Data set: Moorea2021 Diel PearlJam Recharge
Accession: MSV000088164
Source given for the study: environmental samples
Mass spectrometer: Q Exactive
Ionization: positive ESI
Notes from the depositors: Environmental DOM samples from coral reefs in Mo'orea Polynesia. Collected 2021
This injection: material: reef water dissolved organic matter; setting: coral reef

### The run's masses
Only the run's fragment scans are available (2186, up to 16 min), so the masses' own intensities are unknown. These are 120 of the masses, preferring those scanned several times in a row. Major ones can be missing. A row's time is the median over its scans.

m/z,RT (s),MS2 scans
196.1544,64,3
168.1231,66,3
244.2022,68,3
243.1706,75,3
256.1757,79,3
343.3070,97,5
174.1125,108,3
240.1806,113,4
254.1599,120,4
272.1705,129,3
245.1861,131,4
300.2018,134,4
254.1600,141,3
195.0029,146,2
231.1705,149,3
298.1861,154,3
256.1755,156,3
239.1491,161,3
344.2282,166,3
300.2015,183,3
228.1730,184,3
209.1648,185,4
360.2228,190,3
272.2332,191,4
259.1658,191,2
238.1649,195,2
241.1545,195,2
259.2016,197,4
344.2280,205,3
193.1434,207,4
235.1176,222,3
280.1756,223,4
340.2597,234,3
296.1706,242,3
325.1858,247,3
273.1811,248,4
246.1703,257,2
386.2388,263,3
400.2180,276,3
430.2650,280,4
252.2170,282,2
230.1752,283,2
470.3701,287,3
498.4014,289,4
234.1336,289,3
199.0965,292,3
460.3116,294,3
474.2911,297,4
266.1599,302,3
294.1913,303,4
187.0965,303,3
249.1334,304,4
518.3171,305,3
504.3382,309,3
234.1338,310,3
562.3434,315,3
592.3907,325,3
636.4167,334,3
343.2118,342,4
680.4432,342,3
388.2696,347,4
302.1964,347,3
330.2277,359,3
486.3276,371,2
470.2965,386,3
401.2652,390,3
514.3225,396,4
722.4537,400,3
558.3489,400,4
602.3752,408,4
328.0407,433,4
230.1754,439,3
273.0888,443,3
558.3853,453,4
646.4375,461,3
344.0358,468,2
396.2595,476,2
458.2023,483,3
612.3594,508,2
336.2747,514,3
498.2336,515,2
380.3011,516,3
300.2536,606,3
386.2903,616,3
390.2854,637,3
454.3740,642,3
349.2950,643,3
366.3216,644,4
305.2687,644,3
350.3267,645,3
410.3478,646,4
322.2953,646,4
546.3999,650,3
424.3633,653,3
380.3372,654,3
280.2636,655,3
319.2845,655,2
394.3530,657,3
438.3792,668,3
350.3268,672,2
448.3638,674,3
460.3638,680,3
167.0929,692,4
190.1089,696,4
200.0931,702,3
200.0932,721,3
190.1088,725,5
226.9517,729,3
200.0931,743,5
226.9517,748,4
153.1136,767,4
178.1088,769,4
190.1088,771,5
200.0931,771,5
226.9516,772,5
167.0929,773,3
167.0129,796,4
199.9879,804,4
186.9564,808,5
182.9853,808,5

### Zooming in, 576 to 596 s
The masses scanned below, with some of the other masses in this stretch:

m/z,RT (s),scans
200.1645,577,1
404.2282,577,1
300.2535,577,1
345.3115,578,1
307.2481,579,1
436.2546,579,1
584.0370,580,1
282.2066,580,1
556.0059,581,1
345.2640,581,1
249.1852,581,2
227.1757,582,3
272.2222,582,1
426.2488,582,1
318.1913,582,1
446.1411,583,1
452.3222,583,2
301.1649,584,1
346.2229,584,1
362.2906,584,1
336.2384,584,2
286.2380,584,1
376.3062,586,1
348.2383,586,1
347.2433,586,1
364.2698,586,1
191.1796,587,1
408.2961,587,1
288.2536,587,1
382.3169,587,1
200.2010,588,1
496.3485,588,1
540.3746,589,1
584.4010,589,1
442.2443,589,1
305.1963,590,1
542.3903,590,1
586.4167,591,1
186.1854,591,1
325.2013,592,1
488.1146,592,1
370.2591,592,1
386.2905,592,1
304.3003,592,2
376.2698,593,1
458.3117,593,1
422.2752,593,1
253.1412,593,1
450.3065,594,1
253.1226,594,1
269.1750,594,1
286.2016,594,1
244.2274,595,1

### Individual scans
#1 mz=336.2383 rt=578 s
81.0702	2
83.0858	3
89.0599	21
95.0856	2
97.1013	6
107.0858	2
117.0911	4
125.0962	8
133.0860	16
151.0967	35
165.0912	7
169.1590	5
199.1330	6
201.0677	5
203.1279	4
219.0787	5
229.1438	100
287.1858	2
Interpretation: Likely formula C16H30O6 ([M+NH4]+, ion C16H34NO6+). Some main peaks are unassigned, so the spectrum may be mixed.

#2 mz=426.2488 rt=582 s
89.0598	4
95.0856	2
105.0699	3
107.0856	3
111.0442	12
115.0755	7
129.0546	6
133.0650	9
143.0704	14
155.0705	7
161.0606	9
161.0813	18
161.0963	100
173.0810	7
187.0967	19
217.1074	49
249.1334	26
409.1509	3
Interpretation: Likely formula C22H32O7 ([M+NH4]+, ion C22H36NO7+). Confidence 0.93.
Peaks:
111.0442 C6H7O2+
115.0755 C6H11O2+
129.0546 C6H9O3+
133.0650 C9H9O+
143.0704 C7H11O3+
155.0705 C8H11O3+
161.0606 C10H9O2+
161.0813 C7H13O4+
161.0963 C11H13O+
173.0810 C8H13O4+
187.0967 C9H15O4+
217.1074 C10H17O5+
249.1334 C11H21O6+

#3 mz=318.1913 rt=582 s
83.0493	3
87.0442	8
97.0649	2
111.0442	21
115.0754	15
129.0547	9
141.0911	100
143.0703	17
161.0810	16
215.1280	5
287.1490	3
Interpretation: Composition C15H28NO6+; not identified further. Confidence 1.00.
Peaks:
87.0442 C4H7O2+
111.0442 C6H7O2+
115.0754 C6H11O2+
129.0547 C6H9O3+
141.0911 C8H13O2+
143.0703 C7H11O3+
161.0810 C7H13O4+
215.1280 C11H19O4+

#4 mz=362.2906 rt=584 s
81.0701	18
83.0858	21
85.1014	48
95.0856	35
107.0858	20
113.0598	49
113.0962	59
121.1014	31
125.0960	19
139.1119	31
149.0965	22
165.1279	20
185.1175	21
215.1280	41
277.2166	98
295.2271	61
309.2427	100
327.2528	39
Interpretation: A weak lead: FA 18:1;O3 methyl ester, C19H36O5, [M+NH4]+. Confidence 0.55.
Peaks:
81.0701 C6H9+
83.0858 C6H11+
85.1014 C6H13+
95.0856 C7H11+
107.0858 C8H11+
113.0598 C6H9O2+
113.0962 C7H13O+
121.1014 C9H13+
125.0960 C8H13O+
139.1119 C9H15O+
149.0965 C10H13O+
165.1279 C11H17O+
185.1175 C10H17O3+
277.2166 C18H29O2+
295.2271 C18H31O3+
309.2427 C19H33O3+ loss of 2 H2O + NH3
327.2528 C19H35O4+ loss of H2O + NH3

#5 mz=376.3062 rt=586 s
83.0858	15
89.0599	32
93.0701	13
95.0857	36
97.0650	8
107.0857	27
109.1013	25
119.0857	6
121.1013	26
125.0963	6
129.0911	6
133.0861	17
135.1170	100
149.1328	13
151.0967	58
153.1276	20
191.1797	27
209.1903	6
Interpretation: Likely formula C20H38O5 ([M+NH4]+, ion C20H42NO5+). Confidence 0.89.
Peaks:
83.0858 C6H11+
93.0701 C7H9+
95.0857 C7H11+
97.0650 C6H9O+
107.0857 C8H11+
109.1013 C8H13+
119.0857 C9H11+
121.1013 C9H13+
125.0963 C8H13O+
129.0911 C7H13O2+
135.1170 C10H15+
149.1328 C11H17+
151.0967 C6H15O4+
153.1276 C10H17O+
191.1797 C14H23+

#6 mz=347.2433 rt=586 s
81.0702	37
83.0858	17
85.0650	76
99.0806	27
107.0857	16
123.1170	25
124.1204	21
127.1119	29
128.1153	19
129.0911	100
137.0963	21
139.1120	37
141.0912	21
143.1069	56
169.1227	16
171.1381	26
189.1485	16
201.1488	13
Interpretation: Tentative composition C18H35O6+. Confidence 0.59.
Peaks:
81.0702 C6H9+
83.0858 C6H11+
85.0650 C5H9O+
99.0806 C6H11O+
107.0857 C8H11+
123.1170 C9H15+
127.1119 C8H15O+
129.0911 C7H13O2+
137.0963 C9H13O+
139.1120 C9H15O+
141.0912 C8H13O2+
143.1069 C8H15O2+
169.1227 C10H17O2+
171.1381 C10H19O2+
189.1485 C10H21O3+
201.1488 C11H21O3+

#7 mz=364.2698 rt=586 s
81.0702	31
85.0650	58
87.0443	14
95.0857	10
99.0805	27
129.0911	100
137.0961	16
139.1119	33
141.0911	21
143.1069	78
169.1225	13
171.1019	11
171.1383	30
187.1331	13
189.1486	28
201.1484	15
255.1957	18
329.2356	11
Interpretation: Tentative composition C18H38NO6+. Confidence 0.78.
Peaks:
81.0702 C6H9+
85.0650 C5H9O+
87.0443 C4H7O2+
95.0857 C7H11+
99.0805 C6H11O+
129.0911 C7H13O2+
137.0961 C9H13O+
139.1119 C9H15O+
141.0911 C8H13O2+
143.1069 C8H15O2+
169.1225 C10H17O2+
171.1019 C9H15O3+
171.1383 C10H19O2+
187.1331 C10H19O3+
189.1486 C10H21O3+
201.1484 C11H21O3+
255.1957 C15H27O3+

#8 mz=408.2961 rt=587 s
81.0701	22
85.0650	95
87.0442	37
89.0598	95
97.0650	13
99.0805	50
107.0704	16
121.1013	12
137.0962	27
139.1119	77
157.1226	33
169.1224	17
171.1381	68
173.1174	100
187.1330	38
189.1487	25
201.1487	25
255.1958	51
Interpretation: Likely formula C20H38O7 ([M+NH4]+, ion C20H42NO7+). Confidence 0.72.
Peaks:
81.0701 C6H9+
85.0650 C5H9O+
87.0442 C4H7O2+
89.0598 C4H9O2+
97.0650 C6H9O+
99.0805 C6H11O+
107.0704 C4H11O3+
121.1013 C9H13+
137.0962 C9H13O+
139.1119 C9H15O+
157.1226 C9H17O2+
169.1224 C10H17O2+
171.1381 C10H19O2+
173.1174 C9H17O3+
187.1330 C10H19O3+
189.1487 C10H21O3+
201.1487 C11H21O3+

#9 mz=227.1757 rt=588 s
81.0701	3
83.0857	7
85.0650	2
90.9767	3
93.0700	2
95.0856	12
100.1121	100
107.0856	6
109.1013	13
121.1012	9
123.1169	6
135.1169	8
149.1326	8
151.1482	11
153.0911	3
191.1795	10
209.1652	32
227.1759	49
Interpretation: Composition C12H23N2O2+; not identified further. Confidence 0.97.
Peaks:
83.0857 C6H11+
95.0856 C7H11+
100.1121 C6H14N+
107.0856 C8H11+
109.1013 C8H13+
121.1012 C9H13+
123.1169 C9H15+
135.1169 C10H15+ loss of C2H8N2O2
149.1326 C11H17+ loss of CH6N2O2
151.1482 C11H19+ loss of CH4N2O2
209.1652 C12H21N2O+ loss of H2O
227.1759 C12H23N2O2+ precursor

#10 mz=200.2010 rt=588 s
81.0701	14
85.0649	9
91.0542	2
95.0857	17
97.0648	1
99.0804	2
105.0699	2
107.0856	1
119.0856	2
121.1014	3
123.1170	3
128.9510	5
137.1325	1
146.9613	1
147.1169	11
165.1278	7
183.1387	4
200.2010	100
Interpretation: Composition C12H26NO+; not identified further. Confidence 0.98.
Peaks:
81.0701 C6H9+
85.0649 C5H9O+
95.0857 C7H11+
97.0648 C6H9O+
99.0804 C6H11O+
107.0856 C8H11+
123.1170 C9H15+
137.1325 C10H17+
200.2010 C12H26NO+ precursor

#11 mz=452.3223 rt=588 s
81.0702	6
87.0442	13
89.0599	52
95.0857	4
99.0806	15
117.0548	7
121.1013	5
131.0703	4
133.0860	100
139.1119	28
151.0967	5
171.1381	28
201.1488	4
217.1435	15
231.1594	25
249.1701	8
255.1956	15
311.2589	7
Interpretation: Likely formula C22H42O8 ([M+NH4]+, ion C22H46NO8+). Confidence 0.83.
Peaks:
81.0702 C6H9+
87.0442 C4H7O2+
89.0599 C4H9O2+
95.0857 C7H11+
99.0806 C6H11O+
117.0548 C5H9O3+
121.1013 C9H13+
131.0703 C6H11O3+
133.0860 C6H13O3+
139.1119 C9H15O+
151.0967 C6H15O4+
171.1381 C10H19O2+
217.1435 C11H21O4+
231.1594 C12H23O4+
249.1701 C12H25O5+
311.2589 C19H35O3+

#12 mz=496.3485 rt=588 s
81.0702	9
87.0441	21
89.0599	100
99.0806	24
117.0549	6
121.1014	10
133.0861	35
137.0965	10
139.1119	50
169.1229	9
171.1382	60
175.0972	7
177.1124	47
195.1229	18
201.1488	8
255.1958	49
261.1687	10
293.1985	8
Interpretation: Likely formula C24H46O9 ([M+NH4]+, ion C24H50NO9+). Confidence 0.85.
Peaks:
81.0702 C6H9+
87.0441 C4H7O2+
89.0599 C4H9O2+
99.0806 C6H11O+
117.0549 C5H9O3+
121.1014 C9H13+
133.0861 C6H13O3+
137.0965 C9H13O+
139.1119 C9H15O+
169.1229 C10H17O2+
171.1382 C10H19O2+
175.0972 C8H15O4+
177.1124 C8H17O4+
195.1229 C8H19O5+
201.1488 C11H21O3+
255.1958 C15H27O3+

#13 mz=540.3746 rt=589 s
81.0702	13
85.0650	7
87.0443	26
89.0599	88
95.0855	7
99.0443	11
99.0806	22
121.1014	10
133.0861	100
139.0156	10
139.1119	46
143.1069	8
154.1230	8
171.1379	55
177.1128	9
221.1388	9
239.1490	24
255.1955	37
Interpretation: Tentative composition C26H54NO10+. Confidence 0.81.
Peaks:
81.0702 C6H9+
85.0650 C5H9O+
87.0443 C4H7O2+
89.0599 C4H9O2+
95.0855 C7H11+
99.0443 C5H7O2+
99.0806 C6H11O+
121.1014 C9H13+
133.0861 C6H13O3+
139.1119 C9H15O+
143.1069 C8H15O2+
154.1230 C9H16NO+
171.1379 C10H19O2+
177.1128 C8H17O4+
221.1388 C10H21O5+
239.1490 C10H23O6+
255.1955 C15H27O3+

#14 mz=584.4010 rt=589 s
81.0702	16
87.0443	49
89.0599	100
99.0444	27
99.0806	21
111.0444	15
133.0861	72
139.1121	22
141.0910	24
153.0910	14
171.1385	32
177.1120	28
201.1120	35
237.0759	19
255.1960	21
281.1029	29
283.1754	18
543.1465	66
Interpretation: Tentative composition C28H58NO11+. Confidence 0.55.
Peaks:
81.0702 C6H9+
87.0443 C4H7O2+
89.0599 C4H9O2+
99.0444 C5H7O2+
99.0806 C6H11O+
111.0444 C6H7O2+
133.0861 C6H13O3+
139.1121 C9H15O+
141.0910 C8H13O2+
153.0910 C9H13O2+
171.1385 C10H19O2+
177.1120 C8H17O4+
201.1120 C10H17O4+
237.0759 C12H13O5+
255.1960 C15H27O3+
281.1029 C14H17O6+
283.1754 C12H27O7+

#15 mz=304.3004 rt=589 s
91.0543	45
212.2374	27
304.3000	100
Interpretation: Benzododecinium, CCCCCCCCCCCC[N+](C)(C)Cc1ccccc1 or a close isomer (C21H38N, [M]+). Confidence 0.97. Likely class: Benzene and substituted derivatives.
Peaks:
91.0543 C7H7+
212.2374 C14H30N+ loss of C7H8
304.3000 C21H38N+ precursor

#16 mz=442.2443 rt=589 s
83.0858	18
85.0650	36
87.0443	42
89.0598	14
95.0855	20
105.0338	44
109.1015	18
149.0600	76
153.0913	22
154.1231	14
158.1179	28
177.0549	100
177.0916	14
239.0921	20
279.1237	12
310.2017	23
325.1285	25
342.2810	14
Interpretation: Tentative composition C22H36NO8+. Confidence 0.57.
Peaks:
83.0858 C6H11+
85.0650 C5H9O+
87.0443 C4H7O2+
89.0598 C4H9O2+
95.0855 C7H11+
105.0338 C7H5O+
109.1015 C8H13+
149.0600 C9H9O2+
153.0913 C9H13O2+
154.1231 C9H16NO+
158.1179 C8H16NO2+
177.0549 C10H9O3+
177.0916 C11H13O2+
239.0921 C12H15O5+
279.1237 C15H19O5+
310.2017 C17H28NO4+
325.1285 C16H21O7+

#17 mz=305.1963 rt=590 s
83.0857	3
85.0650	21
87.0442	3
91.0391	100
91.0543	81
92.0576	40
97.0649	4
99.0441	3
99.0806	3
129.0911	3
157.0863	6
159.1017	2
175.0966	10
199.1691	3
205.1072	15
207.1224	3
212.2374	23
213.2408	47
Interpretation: Tentative composition C15H29O6+. This ion alone may not settle the call. Confidence 0.53.
Peaks:
85.0650 C5H9O+
91.0391 C3H7O3+
91.0543 C7H7+
157.0863 C8H13O3+
175.0966 C8H15O4+
205.1072 C9H17O5+

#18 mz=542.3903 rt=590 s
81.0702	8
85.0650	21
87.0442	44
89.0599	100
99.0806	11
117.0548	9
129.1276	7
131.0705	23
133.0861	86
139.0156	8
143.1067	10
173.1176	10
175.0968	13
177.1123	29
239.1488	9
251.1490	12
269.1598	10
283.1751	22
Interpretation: Tentative composition C26H56NO10+. Confidence 0.81.
Peaks:
81.0702 C6H9+
85.0650 C5H9O+
87.0442 C4H7O2+
89.0599 C4H9O2+
99.0806 C6H11O+
117.0548 C5H9O3+
129.1276 C8H17O+
131.0705 C6H11O3+
133.0861 C6H13O3+
143.1067 C8H15O2+
173.1176 C9H17O3+
175.0968 C8H15O4+
177.1123 C8H17O4+
239.1488 C10H23O6+
251.1490 C11H23O6+
269.1598 C11H25O7+
283.1751 C12H27O7+

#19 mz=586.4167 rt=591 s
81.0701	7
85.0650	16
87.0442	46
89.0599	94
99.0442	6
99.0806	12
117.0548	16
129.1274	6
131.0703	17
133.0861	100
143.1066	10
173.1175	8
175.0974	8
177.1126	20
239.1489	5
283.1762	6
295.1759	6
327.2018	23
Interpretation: Tentative composition C28H60NO11+. Confidence 0.63.
Peaks:
81.0701 C6H9+
85.0650 C5H9O+
87.0442 C4H7O2+
89.0599 C4H9O2+
99.0442 C5H7O2+
99.0806 C6H11O+
117.0548 C5H9O3+
129.1274 C8H17O+
131.0703 C6H11O3+
133.0861 C6H13O3+
143.1066 C8H15O2+
173.1175 C9H17O3+
175.0974 C8H15O4+
177.1126 C8H17O4+
239.1489 C10H23O6+
283.1762 C12H27O7+
295.1759 C13H27O7+
327.2018 C14H31O8+

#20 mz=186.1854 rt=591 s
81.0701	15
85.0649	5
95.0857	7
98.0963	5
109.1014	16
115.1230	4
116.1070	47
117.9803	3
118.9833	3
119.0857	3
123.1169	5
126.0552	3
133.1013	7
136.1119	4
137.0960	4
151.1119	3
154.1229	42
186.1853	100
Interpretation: Tentatively N-pentylhexanamide, CCCCCNC(=O)CCCCC or a related isomer (C11H23NO, [M+H]+). Confidence 0.52.
Peaks:
81.0701 C6H9+
85.0649 C5H9O+
95.0857 C7H11+
98.0963 C6H12N+ loss of C5H12O
109.1014 C8H13+
116.1070 C6H14NO+ loss of C5H10
123.1169 C9H15+
186.1853 C11H24NO+ precursor

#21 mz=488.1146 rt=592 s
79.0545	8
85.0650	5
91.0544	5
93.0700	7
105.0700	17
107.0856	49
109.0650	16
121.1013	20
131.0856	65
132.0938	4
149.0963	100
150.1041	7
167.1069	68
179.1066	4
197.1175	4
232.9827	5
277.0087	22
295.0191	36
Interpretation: Ranked ion formulas (unconfirmed): C18H22N3O13+ 0.65; C27H19FNO7+ 0.14. The first would be C18H21N3O13 as [M+H]+. If C18H22N3O13+: fragments: 295.0191 C11H7N2O8+, 197.1175 C11H17O3+, 179.1066 C11H15O2+, 167.1069 C10H15O2+, 149.0963 C10H13O+, 131.0856 C10H11+, 121.1013 C9H13+, 109.0650 C7H9O+, 107.0856 C8H11+, 105.0700 C8H9+, 93.0700 C7H9+, 91.0544 C7H7+, 85.0650 C5H9O+, 79.0545 C6H7+. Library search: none.

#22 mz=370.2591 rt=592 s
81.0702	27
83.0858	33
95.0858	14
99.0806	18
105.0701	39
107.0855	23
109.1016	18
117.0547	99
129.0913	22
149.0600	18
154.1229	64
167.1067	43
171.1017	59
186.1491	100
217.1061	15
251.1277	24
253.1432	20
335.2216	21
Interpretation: Composition C20H36NO5+; not identified further. Confidence 1.00.
Peaks:
81.0702 C6H9+
83.0858 C6H11+
95.0858 C7H11+
99.0806 C6H11O+
105.0701 C8H9+
107.0855 C8H11+
109.1016 C8H13+
117.0547 C5H9O3+
129.0913 C7H13O2+
149.0600 C9H9O2+
154.1229 C9H16NO+
167.1067 C10H15O2+
171.1017 C9H15O3+
186.1491 C10H20NO2+
253.1432 C14H21O4+
335.2216 C20H31O4+ loss of H2O + NH3

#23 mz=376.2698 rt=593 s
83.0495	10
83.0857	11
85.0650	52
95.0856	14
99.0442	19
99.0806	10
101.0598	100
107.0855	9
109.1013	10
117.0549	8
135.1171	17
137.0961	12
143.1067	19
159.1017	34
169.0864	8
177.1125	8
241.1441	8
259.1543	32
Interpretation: Tentative composition C19H38NO6+. Confidence 0.78.
Peaks:
83.0495 C5H7O+
83.0857 C6H11+
85.0650 C5H9O+
95.0856 C7H11+
99.0442 C5H7O2+
99.0806 C6H11O+
101.0598 C5H9O2+
107.0855 C8H11+
109.1013 C8H13+
117.0549 C5H9O3+
135.1171 C10H15+
137.0961 C9H13O+
143.1067 C8H15O2+
159.1017 C8H15O3+
169.0864 C9H13O3+
177.1125 C8H17O4+
259.1543 C13H23O5+
Possible structures for C19H34O6 [M+NH4]+ (probability):
CCC1OC(=O)CC(O)C(C)C(O)C(C)CCC(=O)C(C)C(O)C1C (20%)
CCC1OC(=O)CC(O)C(C)C(O)C(C)CC(C)C(=O)CC(O)C1C (16%)
CC1CC(C)C(O)C(C)C(O)CC(=O)OC(C)C(C)C(O)C(C)C1=O (4%)
other (60%)

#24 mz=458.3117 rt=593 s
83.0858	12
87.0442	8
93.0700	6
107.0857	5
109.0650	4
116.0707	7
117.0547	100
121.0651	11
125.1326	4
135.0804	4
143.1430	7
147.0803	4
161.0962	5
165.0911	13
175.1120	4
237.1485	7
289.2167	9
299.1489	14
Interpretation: Likely formula C24H40O7 ([M+NH4]+, ion C24H44NO7+). Confidence 0.97.
Peaks:
83.0858 C6H11+
87.0442 C4H7O2+
93.0700 C7H9+
107.0857 C8H11+
109.0650 C7H9O+
117.0547 C5H9O3+
121.0651 C8H9O+
125.1326 C9H17+
135.0804 C9H11O+
143.1430 C9H19O+
147.0803 C10H11O+
161.0962 C11H13O+
165.0911 C10H13O2+
175.1120 C12H15O+
237.1485 C14H21O3+
299.1489 C15H23O6+

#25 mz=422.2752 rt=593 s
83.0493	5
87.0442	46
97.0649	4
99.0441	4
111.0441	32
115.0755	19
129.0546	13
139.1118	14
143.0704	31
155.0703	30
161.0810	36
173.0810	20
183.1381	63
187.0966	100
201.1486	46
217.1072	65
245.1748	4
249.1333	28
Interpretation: Likely formula C20H36O8 ([M+NH4]+, ion C20H40NO8+). Confidence 0.95.
Peaks:
83.0493 C5H7O+
87.0442 C4H7O2+
97.0649 C6H9O+
99.0441 C5H7O2+
111.0441 C6H7O2+
115.0755 C6H11O2+
129.0546 C6H9O3+
139.1118 C9H15O+
143.0704 C7H11O3+
155.0703 C8H11O3+
161.0810 C7H13O4+
173.0810 C8H13O4+
183.1381 C11H19O2+
187.0966 C9H15O4+
201.1486 C11H21O3+
217.1072 C10H17O5+
249.1333 C11H21O6+

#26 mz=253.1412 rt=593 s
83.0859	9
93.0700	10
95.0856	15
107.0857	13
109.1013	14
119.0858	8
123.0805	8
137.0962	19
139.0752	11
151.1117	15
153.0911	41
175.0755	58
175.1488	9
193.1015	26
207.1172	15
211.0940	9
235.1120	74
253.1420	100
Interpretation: Likely formula C12H22O4 ([M+Na]+, ion C12H22NaO4+). Confidence 0.76.
Peaks:
83.0859 C6H11+
93.0700 C7H9+
95.0856 C7H11+
107.0857 C8H11+
109.1013 C8H13+
119.0858 C9H11+
123.0805 C8H11O+
137.0962 C9H13O+
139.0752 C8H11O2+
151.1117 C10H15O+
153.0911 C9H13O2+
211.0940 C9H16NaO4+ loss of C3H6
253.1420 C12H22NaO4+ precursor

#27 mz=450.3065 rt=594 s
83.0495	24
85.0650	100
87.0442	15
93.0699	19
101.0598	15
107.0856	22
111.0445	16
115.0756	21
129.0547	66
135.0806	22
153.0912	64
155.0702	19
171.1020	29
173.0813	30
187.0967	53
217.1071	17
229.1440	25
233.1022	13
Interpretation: Tentative composition C22H44NO8+. Confidence 0.76.
Peaks:
83.0495 C5H7O+
85.0650 C5H9O+
87.0442 C4H7O2+
93.0699 C7H9+
101.0598 C5H9O2+
107.0856 C8H11+
111.0445 C6H7O2+
115.0756 C6H11O2+
129.0547 C6H9O3+
135.0806 C9H11O+
153.0912 C9H13O2+
155.0702 C8H11O3+
171.1020 C9H15O3+
173.0813 C8H13O4+
187.0967 C9H15O4+
217.1071 C10H17O5+
229.1440 C12H21O4+
233.1022 C10H17O6+

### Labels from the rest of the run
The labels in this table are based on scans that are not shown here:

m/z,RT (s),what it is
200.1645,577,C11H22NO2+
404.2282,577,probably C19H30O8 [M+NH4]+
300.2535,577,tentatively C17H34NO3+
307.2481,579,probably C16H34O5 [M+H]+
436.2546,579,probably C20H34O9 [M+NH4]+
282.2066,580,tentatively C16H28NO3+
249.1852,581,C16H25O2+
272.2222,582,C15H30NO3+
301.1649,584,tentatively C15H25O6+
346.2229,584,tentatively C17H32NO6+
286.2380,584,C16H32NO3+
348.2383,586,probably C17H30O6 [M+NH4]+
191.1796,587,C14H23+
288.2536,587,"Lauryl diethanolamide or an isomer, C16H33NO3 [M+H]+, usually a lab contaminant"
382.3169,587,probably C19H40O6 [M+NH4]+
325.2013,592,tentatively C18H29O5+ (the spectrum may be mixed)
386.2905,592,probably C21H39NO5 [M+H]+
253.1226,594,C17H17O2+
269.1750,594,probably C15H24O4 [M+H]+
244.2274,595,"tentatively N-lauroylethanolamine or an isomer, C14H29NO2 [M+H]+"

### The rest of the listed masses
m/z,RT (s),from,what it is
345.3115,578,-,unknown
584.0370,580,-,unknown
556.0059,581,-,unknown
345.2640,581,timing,probably [M+H]+ of the molecule that gives 362.2906 (tentatively FA 18:1;O3 methyl ester)
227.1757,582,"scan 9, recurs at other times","C12H23N2O2+ (perhaps background, or a peak's tail)"
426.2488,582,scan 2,probably C22H32O7 [M+NH4]+
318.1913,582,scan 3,C15H28NO6+
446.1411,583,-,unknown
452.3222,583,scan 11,"probably C22H42O8 [M+NH4]+, in a PEG-type series, so probably a contaminant"
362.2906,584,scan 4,"tentatively FA 18:1;O3 methyl ester, C19H36O5 [M+NH4]+"
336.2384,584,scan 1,probably C16H30O6 [M+NH4]+ (the spectrum may be mixed)
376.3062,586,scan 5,probably C20H38O5 [M+NH4]+
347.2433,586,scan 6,tentatively C18H35O6+
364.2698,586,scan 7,"tentatively C18H38NO6+, in a PEG-type series, so probably a contaminant"
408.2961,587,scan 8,"probably C20H38O7 [M+NH4]+, in a PEG-type series, so probably a contaminant"
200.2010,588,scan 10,C12H26NO+
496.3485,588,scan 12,"probably C24H46O9 [M+NH4]+, in a PEG-type series, so probably a contaminant"
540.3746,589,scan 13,"tentatively C26H54NO10+, in a PEG-type series, so probably a contaminant"
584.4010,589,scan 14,"tentatively C28H58NO11+, in a PEG-type series, so probably a contaminant"
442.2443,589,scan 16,tentatively C22H36NO8+
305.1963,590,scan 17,tentatively C15H29O6+
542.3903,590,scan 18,tentatively C26H56NO10+
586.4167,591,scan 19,tentatively C28H60NO11+
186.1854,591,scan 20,"tentatively N-pentylhexanamide or an isomer, C11H23NO [M+H]+"
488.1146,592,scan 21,unknown
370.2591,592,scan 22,C20H36NO5+
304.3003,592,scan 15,"Benzododecinium or an isomer, C21H38N [M]+, usually a lab contaminant"
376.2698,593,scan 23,tentatively C19H38NO6+
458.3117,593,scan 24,probably C24H40O7 [M+NH4]+
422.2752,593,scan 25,probably C20H36O8 [M+NH4]+
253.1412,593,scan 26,probably C12H22O4 [M+Na]+
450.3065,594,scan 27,tentatively C22H44NO8+
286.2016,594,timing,probably [M+NH4]+ of the molecule that gives 269.1750 (C15H24O4)

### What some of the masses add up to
- At 584 s, 2 masses probably come from one molecule, tentatively FA 18:1;O3 methyl ester (C19H36O5): 362.2906 [M+NH4]+ and 345.2640 [M+H]+.
- At 594 s, 2 masses probably come from one molecule, C15H24O4: 269.1750 [M+H]+ and 286.2016 [M+NH4]+.